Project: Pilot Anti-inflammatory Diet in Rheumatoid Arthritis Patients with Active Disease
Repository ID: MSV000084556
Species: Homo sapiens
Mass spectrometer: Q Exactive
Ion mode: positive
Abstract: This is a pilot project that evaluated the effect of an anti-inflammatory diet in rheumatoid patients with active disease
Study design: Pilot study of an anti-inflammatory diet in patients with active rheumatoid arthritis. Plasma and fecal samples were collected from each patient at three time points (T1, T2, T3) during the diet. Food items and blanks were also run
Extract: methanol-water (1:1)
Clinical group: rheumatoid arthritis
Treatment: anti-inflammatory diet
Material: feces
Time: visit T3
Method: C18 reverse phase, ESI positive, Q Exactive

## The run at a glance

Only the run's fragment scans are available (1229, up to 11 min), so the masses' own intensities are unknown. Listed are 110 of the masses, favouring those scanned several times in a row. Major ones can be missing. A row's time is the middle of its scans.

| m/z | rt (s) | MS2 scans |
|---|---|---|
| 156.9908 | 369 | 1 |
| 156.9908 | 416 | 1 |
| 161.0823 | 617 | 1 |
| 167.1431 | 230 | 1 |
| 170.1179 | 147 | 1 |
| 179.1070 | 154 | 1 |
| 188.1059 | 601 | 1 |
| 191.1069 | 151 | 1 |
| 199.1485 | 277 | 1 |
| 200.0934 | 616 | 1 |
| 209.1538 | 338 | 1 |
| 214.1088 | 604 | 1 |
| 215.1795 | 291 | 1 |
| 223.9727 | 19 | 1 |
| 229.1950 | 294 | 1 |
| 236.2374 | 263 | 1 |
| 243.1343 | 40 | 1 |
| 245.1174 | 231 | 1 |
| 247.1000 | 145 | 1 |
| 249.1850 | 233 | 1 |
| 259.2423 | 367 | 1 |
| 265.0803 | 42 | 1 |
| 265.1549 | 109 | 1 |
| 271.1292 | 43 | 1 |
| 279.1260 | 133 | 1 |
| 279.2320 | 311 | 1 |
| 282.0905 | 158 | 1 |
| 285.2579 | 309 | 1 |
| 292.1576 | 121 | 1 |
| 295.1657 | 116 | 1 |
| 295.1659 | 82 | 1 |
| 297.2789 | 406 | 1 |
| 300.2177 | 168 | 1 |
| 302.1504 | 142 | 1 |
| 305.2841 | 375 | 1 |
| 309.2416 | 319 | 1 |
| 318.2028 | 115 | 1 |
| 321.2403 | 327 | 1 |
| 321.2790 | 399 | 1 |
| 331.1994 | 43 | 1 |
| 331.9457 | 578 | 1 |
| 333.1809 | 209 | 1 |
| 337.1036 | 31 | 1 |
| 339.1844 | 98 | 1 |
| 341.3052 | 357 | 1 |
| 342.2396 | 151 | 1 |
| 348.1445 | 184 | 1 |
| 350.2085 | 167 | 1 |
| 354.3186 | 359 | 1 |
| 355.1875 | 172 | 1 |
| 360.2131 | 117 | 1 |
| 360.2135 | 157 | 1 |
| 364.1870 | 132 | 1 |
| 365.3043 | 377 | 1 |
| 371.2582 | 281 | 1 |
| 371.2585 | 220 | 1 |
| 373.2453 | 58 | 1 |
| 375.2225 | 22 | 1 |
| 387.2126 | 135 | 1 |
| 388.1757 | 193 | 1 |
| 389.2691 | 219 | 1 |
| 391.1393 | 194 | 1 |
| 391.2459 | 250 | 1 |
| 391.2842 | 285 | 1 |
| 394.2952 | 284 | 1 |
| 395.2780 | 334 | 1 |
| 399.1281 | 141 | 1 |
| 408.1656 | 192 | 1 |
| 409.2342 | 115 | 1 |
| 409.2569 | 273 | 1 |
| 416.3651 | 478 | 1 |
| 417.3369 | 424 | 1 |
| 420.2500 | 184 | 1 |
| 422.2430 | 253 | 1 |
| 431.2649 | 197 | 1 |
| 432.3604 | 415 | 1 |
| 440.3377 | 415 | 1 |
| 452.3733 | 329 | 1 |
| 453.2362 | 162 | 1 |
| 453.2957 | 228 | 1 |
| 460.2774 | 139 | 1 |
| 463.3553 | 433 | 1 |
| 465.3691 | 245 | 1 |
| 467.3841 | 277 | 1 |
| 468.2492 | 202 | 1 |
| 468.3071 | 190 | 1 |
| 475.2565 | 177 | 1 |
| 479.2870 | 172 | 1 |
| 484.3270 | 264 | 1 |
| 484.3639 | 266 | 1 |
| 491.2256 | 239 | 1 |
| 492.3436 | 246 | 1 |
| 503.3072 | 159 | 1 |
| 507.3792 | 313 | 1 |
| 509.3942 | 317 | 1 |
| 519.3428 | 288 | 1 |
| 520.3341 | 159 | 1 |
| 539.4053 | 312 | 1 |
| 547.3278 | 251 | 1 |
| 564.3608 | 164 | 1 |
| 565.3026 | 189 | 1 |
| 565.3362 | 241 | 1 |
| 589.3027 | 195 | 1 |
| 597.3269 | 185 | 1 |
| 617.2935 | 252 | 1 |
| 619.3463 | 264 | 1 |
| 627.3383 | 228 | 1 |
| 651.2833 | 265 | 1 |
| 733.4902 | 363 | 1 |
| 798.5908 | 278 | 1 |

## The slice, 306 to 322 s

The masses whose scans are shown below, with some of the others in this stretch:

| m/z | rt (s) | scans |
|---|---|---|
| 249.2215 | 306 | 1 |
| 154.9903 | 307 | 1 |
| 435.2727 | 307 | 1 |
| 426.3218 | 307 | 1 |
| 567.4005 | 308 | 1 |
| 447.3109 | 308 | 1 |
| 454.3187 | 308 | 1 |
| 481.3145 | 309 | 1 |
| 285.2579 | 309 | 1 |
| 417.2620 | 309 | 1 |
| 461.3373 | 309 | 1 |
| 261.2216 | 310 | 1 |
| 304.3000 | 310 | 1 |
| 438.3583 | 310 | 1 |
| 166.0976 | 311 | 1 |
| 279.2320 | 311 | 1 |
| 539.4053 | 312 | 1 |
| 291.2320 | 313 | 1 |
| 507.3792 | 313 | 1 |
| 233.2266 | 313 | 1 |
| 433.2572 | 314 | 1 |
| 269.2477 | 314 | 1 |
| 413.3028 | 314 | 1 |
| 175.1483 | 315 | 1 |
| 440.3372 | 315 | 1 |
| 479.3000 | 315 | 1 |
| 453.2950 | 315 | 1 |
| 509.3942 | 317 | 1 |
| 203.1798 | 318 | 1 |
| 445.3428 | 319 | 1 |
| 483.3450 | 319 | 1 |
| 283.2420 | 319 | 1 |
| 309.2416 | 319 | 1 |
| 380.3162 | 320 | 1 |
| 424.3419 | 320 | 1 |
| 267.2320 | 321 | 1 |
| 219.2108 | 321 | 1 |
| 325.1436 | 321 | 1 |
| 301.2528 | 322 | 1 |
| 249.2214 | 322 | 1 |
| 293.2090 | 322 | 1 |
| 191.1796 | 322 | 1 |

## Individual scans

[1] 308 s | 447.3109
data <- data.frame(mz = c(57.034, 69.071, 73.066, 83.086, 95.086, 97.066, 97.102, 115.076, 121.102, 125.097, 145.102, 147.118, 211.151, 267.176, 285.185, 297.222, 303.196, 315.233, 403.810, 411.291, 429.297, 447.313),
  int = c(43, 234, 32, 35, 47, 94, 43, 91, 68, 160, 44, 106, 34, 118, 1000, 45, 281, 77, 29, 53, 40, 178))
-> Ion formula C27H43O5+; adduct and structure open. (p = 1.00).
Fragment ions: 57.034 C3H5O+; 69.071 C5H9+; 95.086 C7H11+; 97.066 C6H9O+; 97.102 C7H13+; 115.076 C6H11O2+; 121.102 C9H13+; 125.097 C8H13O+; 145.102 C11H13+; 147.118 C11H15+; 285.185 C19H25O2+; 297.222 C21H29O+; 303.196 C19H27O3+; 315.233 C21H31O2+; 411.291 C27H39O3+ loss of 2 H2O; 447.313 C27H43O5+ precursor

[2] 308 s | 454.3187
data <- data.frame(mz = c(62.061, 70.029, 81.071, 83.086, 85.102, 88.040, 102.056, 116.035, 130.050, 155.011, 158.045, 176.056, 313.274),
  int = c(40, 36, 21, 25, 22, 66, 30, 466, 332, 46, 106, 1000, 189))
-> By mass alone: 130.050 C5H8NO3+, 116.035 C4H6NO3+, 88.040 C3H6NO2+. Formula: undetermined. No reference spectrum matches.

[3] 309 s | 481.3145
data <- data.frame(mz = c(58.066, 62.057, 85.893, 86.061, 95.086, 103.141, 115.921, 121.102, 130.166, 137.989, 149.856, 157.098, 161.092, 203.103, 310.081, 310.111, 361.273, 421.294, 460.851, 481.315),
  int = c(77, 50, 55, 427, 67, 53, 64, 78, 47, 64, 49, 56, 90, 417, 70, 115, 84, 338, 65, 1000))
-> Mass differences fit C2H4O2 to 421.294. By mass alone: 161.092 C6H13N2O3+, 157.098 C7H13N2O2+, 121.102 C9H13+, 95.086 C7H11+, 86.061 C4H8NO+, 58.066 C3H8N+. Formula: undetermined. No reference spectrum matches.

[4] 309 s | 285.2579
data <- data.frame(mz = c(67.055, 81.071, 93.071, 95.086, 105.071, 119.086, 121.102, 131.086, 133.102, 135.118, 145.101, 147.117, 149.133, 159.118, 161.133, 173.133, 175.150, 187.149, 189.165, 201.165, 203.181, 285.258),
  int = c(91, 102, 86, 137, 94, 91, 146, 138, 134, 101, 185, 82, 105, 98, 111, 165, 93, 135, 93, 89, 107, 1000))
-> Ion formula C21H33+; adduct and structure open. (p = 1.00).
Fragment ions: 67.055 C5H7+; 81.071 C6H9+; 93.071 C7H9+; 95.086 C7H11+; 105.071 C8H9+; 119.086 C9H11+; 121.102 C9H13+; 131.086 C10H11+; 133.102 C10H13+; 135.118 C10H15+; 145.101 C11H13+; 147.117 C11H15+; 149.133 C11H17+; 159.118 C12H15+; 161.133 C12H17+; 173.133 C13H17+; 187.149 C14H19+ loss of C7H14; 189.165 C14H21+ loss of C7H12; 201.165 C15H21+ loss of C6H12; 203.181 C15H23+ loss of C6H10; 285.258 C21H33+ precursor

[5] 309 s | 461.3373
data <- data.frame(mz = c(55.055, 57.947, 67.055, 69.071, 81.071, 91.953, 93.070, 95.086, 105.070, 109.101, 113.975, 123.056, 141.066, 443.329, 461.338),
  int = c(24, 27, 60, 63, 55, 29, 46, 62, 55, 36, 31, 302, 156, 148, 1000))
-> Ion formula C27H45N2O4+; adduct and structure open. (p = 0.98).
Fragment ions: 55.055 C4H7+; 67.055 C5H7+; 69.071 C5H9+; 81.071 C6H9+; 93.070 C7H9+; 95.086 C7H11+; 105.070 C8H9+; 109.101 C8H13+; 123.056 C6H7N2O+; 141.066 C6H9N2O2+; 443.329 C27H43N2O3+ loss of H2O; 461.338 C27H45N2O4+ precursor

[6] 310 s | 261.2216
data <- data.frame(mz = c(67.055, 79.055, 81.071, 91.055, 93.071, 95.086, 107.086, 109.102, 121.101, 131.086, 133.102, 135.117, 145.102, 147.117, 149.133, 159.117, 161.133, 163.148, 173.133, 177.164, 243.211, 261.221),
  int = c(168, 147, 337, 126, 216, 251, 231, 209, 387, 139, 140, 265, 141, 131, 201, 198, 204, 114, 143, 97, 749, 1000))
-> Tentatively the lipid FA 18:3 (C18H30O2, [M+H-H2O]+). (p = 0.54).
Fragment ions: 67.055 C5H7+; 79.055 C6H7+; 81.071 C6H9+; 91.055 C7H7+; 93.071 C7H9+; 95.086 C7H11+; 107.086 C8H11+; 109.102 C8H13+; 121.101 C9H13+; 131.086 C10H11+; 133.102 C10H13+; 135.117 C10H15+; 145.102 C11H13+; 147.117 C11H15+; 149.133 C11H17+; 159.117 C12H15+; 161.133 C12H17+; 163.148 C12H19+ loss of C6H10O; 173.133 C13H17+ loss of C5H12O; 177.164 C13H21+ loss of C5H8O; 243.211 C18H27+ loss of H2O; 261.221 C18H29O+ precursor

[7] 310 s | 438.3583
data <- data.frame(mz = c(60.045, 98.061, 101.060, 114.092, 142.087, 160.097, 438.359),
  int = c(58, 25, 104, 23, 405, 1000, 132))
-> C26H48NO4+; most likely C26H47NO4 as [M+H]+. No structure assigned. (p = 0.73).
Fragment ions: 60.045 C2H6NO+; 101.060 C5H9O2+; 142.087 C7H12NO2+; 160.097 C7H14NO3+; 438.359 C26H48NO4+ precursor

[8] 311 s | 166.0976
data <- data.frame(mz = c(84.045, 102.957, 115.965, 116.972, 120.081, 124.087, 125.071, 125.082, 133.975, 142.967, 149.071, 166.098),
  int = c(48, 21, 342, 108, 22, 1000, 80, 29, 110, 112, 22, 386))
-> C8H12N3O+; most likely C8H11N3O as [M+H]+. No structure assigned. (p = 0.92).
Fragment ions: 84.045 C4H6NO+ loss of C4H6N2; 124.087 C6H10N3+ loss of C2H2O; 125.071 C6H9N2O+ loss of C2H3N; 166.098 C8H12N3O+ precursor

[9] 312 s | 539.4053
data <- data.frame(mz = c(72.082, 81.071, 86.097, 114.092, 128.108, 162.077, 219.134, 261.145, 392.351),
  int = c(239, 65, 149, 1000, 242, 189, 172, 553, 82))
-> Ion formula probably C30H55N2O6+. (p = 0.71).
Fragment ions: 72.082 C4H10N+; 81.071 C6H9+; 86.097 C5H12N+; 114.092 C6H12NO+; 128.108 C7H14NO+; 162.077 C6H12NO4+; 219.134 C9H19N2O4+; 261.145 C11H21N2O5+

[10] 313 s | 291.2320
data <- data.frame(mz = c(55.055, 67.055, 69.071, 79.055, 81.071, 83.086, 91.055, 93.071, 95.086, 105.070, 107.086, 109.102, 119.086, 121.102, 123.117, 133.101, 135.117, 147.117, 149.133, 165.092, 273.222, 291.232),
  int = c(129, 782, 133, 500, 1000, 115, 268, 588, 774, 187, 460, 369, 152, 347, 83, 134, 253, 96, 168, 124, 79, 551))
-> Ion formula C19H31O2+; adduct and structure open. (p = 1.00).
Fragment ions: 55.055 C4H7+; 67.055 C5H7+; 69.071 C5H9+; 79.055 C6H7+; 81.071 C6H9+; 83.086 C6H11+; 91.055 C7H7+; 93.071 C7H9+; 95.086 C7H11+; 105.070 C8H9+; 107.086 C8H11+; 109.102 C8H13+; 119.086 C9H11+; 121.102 C9H13+; 123.117 C9H15+; 133.101 C10H13+; 135.117 C10H15+; 147.117 C11H15+; 149.133 C11H17+; 165.092 C10H13O2+; 273.222 C19H29O+ loss of H2O; 291.232 C19H31O2+ precursor

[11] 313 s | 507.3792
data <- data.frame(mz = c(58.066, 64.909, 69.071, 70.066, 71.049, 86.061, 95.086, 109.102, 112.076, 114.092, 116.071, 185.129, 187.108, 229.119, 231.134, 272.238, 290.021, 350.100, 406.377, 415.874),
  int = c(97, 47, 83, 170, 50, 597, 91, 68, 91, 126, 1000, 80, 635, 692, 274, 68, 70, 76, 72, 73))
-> Ion formula probably C29H51N2O5+. (p = 0.74).
Fragment ions: 58.066 C3H8N+; 69.071 C5H9+; 70.066 C4H8N+; 71.049 C4H7O+; 86.061 C4H8NO+; 95.086 C7H11+; 109.102 C8H13+; 112.076 C6H10NO+; 114.092 C6H12NO+; 116.071 C5H10NO2+; 185.129 C9H17N2O2+; 187.108 C8H15N2O3+; 229.119 C10H17N2O4+; 231.134 C10H19N2O4+; 272.238 C19H30N+

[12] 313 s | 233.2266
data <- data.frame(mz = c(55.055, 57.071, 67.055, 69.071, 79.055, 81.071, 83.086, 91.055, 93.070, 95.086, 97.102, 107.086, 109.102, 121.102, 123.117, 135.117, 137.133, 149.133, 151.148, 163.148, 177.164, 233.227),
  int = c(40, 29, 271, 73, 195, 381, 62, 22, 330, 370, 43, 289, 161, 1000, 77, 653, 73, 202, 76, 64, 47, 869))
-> Ion formula C17H29+; adduct and structure open. (p = 1.00).
Fragment ions: 67.055 C5H7+; 69.071 C5H9+; 79.055 C6H7+; 81.071 C6H9+; 83.086 C6H11+; 93.070 C7H9+; 95.086 C7H11+; 97.102 C7H13+; 107.086 C8H11+; 109.102 C8H13+; 121.102 C9H13+; 123.117 C9H15+; 135.117 C10H15+ loss of C7H14; 137.133 C10H17+ loss of C7H12; 149.133 C11H17+ loss of C6H12; 151.148 C11H19+ loss of C6H10; 163.148 C12H19+ loss of C5H10; 177.164 C13H21+ loss of C4H8; 233.227 C17H29+ precursor

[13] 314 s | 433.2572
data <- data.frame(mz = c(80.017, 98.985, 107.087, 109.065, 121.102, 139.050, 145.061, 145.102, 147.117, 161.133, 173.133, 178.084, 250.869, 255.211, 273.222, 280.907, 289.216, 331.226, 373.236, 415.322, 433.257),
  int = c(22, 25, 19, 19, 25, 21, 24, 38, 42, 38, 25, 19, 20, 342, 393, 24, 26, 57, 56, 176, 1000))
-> Mass differences fit C2H4O2 to 373.236. By mass alone: 173.133 C13H17+, 161.133 C12H17+, 147.117 C11H15+, 145.102 C11H13+, 145.061 C5H9N2O3+, 139.050 C6H7N2O2+, 121.102 C9H13+. Formula: undetermined. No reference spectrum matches.

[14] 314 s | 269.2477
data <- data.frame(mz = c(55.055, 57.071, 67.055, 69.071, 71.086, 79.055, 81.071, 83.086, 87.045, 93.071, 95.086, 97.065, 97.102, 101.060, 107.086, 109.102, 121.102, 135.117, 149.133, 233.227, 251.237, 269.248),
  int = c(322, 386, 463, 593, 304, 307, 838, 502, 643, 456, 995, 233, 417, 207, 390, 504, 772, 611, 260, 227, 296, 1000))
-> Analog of FA 16:1; mass difference +14.0157, +CH2. 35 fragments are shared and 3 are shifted. So [M+H]+ of C17H32O2. Likely change: one more CH2 (methylated form or homolog). The formula is firmer than the structure.
Fragment ions: 55.055 C4H7+; 57.071 C4H9+; 67.055 C5H7+; 69.071 C5H9+; 71.086 C5H11+; 79.055 C6H7+; 81.071 C6H9+; 83.086 C6H11+; 93.071 C7H9+; 95.086 C7H11+; 97.065 C6H9O+; 97.102 C7H13+; 107.086 C8H11+; 109.102 C8H13+; 121.102 C9H13+; 135.117 C10H15+; 233.227 C17H29+ loss of 2 H2O; 251.237 C17H31O+ loss of H2O; 269.248 C17H33O2+ precursor

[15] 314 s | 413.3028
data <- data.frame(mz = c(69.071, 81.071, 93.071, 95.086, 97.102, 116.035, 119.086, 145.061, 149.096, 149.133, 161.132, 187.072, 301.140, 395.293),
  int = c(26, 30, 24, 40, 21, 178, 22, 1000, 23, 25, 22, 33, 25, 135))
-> Mass differences fit H2O to 395.293. By mass alone: 145.061 C5H9N2O3+, 116.035 C4H6NO3+. Formula candidates: C22H41N2O5+, score 0.24. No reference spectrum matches.

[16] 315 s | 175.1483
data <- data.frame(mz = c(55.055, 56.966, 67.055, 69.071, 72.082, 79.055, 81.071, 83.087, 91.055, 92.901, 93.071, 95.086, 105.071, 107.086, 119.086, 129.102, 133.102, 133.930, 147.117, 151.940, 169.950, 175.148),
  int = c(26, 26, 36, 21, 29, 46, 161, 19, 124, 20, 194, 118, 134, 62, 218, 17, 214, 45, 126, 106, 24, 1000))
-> Ion formula C13H19+; adduct and structure open. May be an in-source fragment. (p = 1.00).
Fragment ions: 55.055 C4H7+; 67.055 C5H7+; 69.071 C5H9+; 79.055 C6H7+ loss of C7H12; 81.071 C6H9+ loss of C7H10; 83.087 C6H11+ loss of C7H8; 91.055 C7H7+ loss of C6H12; 93.071 C7H9+ loss of C6H10; 95.086 C7H11+ loss of C6H8; 105.071 C8H9+ loss of C5H10; 107.086 C8H11+ loss of C5H8; 119.086 C9H11+ loss of C4H8; 133.102 C10H13+ loss of C3H6; 147.117 C11H15+ loss of C2H4; 175.148 C13H19+ precursor

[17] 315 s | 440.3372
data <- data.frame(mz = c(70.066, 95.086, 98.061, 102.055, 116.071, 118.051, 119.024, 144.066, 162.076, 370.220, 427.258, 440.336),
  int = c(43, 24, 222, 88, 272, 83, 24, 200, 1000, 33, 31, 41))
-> Ion formula C25H46NO5+; adduct and structure open. (p = 1.00).
Fragment ions: 70.066 C4H8N+; 98.061 C5H8NO+; 102.055 C4H8NO2+; 116.071 C5H10NO2+; 118.051 C4H8NO3+; 144.066 C6H10NO3+; 162.076 C6H12NO4+; 440.336 C25H46NO5+ precursor

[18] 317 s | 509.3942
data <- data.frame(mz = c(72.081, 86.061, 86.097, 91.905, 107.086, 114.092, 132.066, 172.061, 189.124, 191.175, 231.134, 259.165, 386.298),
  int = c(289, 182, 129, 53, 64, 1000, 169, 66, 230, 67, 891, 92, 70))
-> By mass alone: 132.066 C5H10NO3+, 114.092 C6H12NO+, 107.086 C8H11+, 86.097 C5H12N+, 86.061 C4H8NO+, 72.081 C4H10N+. Formula candidates: C29H53N2O5+, score 0.40. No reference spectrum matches.

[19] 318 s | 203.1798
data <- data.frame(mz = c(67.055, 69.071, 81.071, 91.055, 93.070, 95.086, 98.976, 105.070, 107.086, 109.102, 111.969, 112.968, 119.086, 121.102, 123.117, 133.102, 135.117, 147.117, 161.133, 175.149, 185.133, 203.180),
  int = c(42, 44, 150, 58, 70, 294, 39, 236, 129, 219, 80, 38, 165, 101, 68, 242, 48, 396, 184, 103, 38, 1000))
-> Ion formula C15H23+; adduct and structure open. (p = 1.00).
Fragment ions: 67.055 C5H7+; 69.071 C5H9+; 81.071 C6H9+; 91.055 C7H7+; 93.070 C7H9+; 95.086 C7H11+; 105.070 C8H9+ loss of C7H14; 107.086 C8H11+ loss of C7H12; 109.102 C8H13+ loss of C7H10; 119.086 C9H11+ loss of C6H12; 121.102 C9H13+ loss of C6H10; 123.117 C9H15+ loss of C6H8; 133.102 C10H13+ loss of C5H10; 135.117 C10H15+ loss of C5H8; 147.117 C11H15+ loss of C4H8; 161.133 C12H17+ loss of C3H6; 175.149 C13H19+ loss of C2H4; 203.180 C15H23+ precursor

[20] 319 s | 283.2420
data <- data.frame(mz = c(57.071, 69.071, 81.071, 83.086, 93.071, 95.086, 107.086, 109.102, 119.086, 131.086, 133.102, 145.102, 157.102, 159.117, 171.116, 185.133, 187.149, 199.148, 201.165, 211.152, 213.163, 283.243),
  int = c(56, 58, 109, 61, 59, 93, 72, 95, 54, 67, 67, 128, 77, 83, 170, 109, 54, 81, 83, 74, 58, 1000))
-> Ion formula C21H31+; adduct and structure open. (p = 0.99).
Fragment ions: 57.071 C4H9+; 69.071 C5H9+; 81.071 C6H9+; 83.086 C6H11+; 93.071 C7H9+; 95.086 C7H11+; 107.086 C8H11+; 109.102 C8H13+; 119.086 C9H11+; 131.086 C10H11+; 133.102 C10H13+; 145.102 C11H13+; 157.102 C12H13+; 159.117 C12H15+; 185.133 C14H17+ loss of C7H14; 187.149 C14H19+ loss of C7H12; 199.148 C15H19+ loss of C6H12; 201.165 C15H21+ loss of C6H10; 283.243 C21H31+ precursor

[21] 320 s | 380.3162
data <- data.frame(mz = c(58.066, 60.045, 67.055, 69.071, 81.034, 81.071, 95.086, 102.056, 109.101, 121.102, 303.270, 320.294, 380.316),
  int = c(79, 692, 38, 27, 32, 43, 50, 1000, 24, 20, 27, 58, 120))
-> Ion formula C23H42NO3+; adduct and structure open. (p = 0.96).
Fragment ions: 58.066 C3H8N+; 60.045 C2H6NO+; 81.071 C6H9+; 95.086 C7H11+; 102.056 C4H8NO2+; 380.316 C23H42NO3+ precursor

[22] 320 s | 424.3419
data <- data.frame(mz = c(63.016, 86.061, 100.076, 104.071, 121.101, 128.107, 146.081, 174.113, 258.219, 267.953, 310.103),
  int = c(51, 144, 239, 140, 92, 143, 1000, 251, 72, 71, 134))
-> Ion formula probably C25H46NO4+. A better scan would help confirm this. (p = 0.87).
Fragment ions: 86.061 C4H8NO+; 100.076 C5H10NO+; 104.071 C4H10NO2+; 121.101 C9H13+; 128.107 C7H14NO+; 146.081 C6H12NO3+; 174.113 C8H16NO3+

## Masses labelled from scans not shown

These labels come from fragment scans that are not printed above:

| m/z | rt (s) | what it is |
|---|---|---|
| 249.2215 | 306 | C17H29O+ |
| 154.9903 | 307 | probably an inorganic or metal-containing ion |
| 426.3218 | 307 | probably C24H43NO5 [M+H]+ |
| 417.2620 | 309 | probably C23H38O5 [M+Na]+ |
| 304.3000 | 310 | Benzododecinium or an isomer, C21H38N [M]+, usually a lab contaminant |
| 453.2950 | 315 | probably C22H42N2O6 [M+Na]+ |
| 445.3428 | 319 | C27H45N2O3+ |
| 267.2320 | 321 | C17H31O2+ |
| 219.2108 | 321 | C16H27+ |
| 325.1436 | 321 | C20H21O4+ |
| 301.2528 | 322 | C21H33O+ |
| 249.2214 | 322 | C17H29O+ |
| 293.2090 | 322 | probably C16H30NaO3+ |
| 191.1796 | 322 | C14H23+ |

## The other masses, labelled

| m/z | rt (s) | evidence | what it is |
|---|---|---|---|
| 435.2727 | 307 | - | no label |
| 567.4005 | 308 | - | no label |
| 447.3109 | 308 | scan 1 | C27H43O5+ |
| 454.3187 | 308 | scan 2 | no label |
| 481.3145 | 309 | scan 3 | no label |
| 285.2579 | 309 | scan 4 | C21H33+ |
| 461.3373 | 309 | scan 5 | C27H45N2O4+ |
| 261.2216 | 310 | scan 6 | tentatively FA 18:3, C18H30O2 [M+H-H2O]+ |
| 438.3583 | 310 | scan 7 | probably C26H47NO4 [M+H]+ |
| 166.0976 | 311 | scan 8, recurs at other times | probably C8H11N3O [M+H]+ (perhaps background, or a peak's tail) |
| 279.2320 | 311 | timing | probably [M+H]+ of the molecule that gives 261.2216 (tentatively FA 18:3) |
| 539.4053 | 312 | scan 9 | tentatively C30H55N2O6+ |
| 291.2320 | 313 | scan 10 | C19H31O2+ |
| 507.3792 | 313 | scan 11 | tentatively C29H51N2O5+ |
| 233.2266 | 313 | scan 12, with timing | probably [M+H-2H2O]+ of the molecule that gives 269.2477 (C17H32O2) |
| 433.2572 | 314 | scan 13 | no label |
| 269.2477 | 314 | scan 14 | probably C17H32O2 [M+H]+ |
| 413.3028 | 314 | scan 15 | no label |
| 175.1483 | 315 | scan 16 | C13H19+ |
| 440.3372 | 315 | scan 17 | C25H46NO5+ |
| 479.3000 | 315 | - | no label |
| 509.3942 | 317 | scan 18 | no label |
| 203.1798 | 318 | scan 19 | C15H23+ |
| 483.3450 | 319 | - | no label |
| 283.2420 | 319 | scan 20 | C21H31+ |
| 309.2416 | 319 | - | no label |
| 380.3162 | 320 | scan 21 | C23H42NO3+ |
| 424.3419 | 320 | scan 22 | tentatively C25H46NO4+ |

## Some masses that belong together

- At 310 s, 2 masses probably come from one molecule, tentatively FA 18:3 (C18H30O2): 261.2216 [M+H-H2O]+ and 279.2320 [M+H]+.
- At 314 s, 2 masses probably come from one molecule, C17H32O2: 269.2477 [M+H]+ and 233.2266 [M+H-2H2O]+.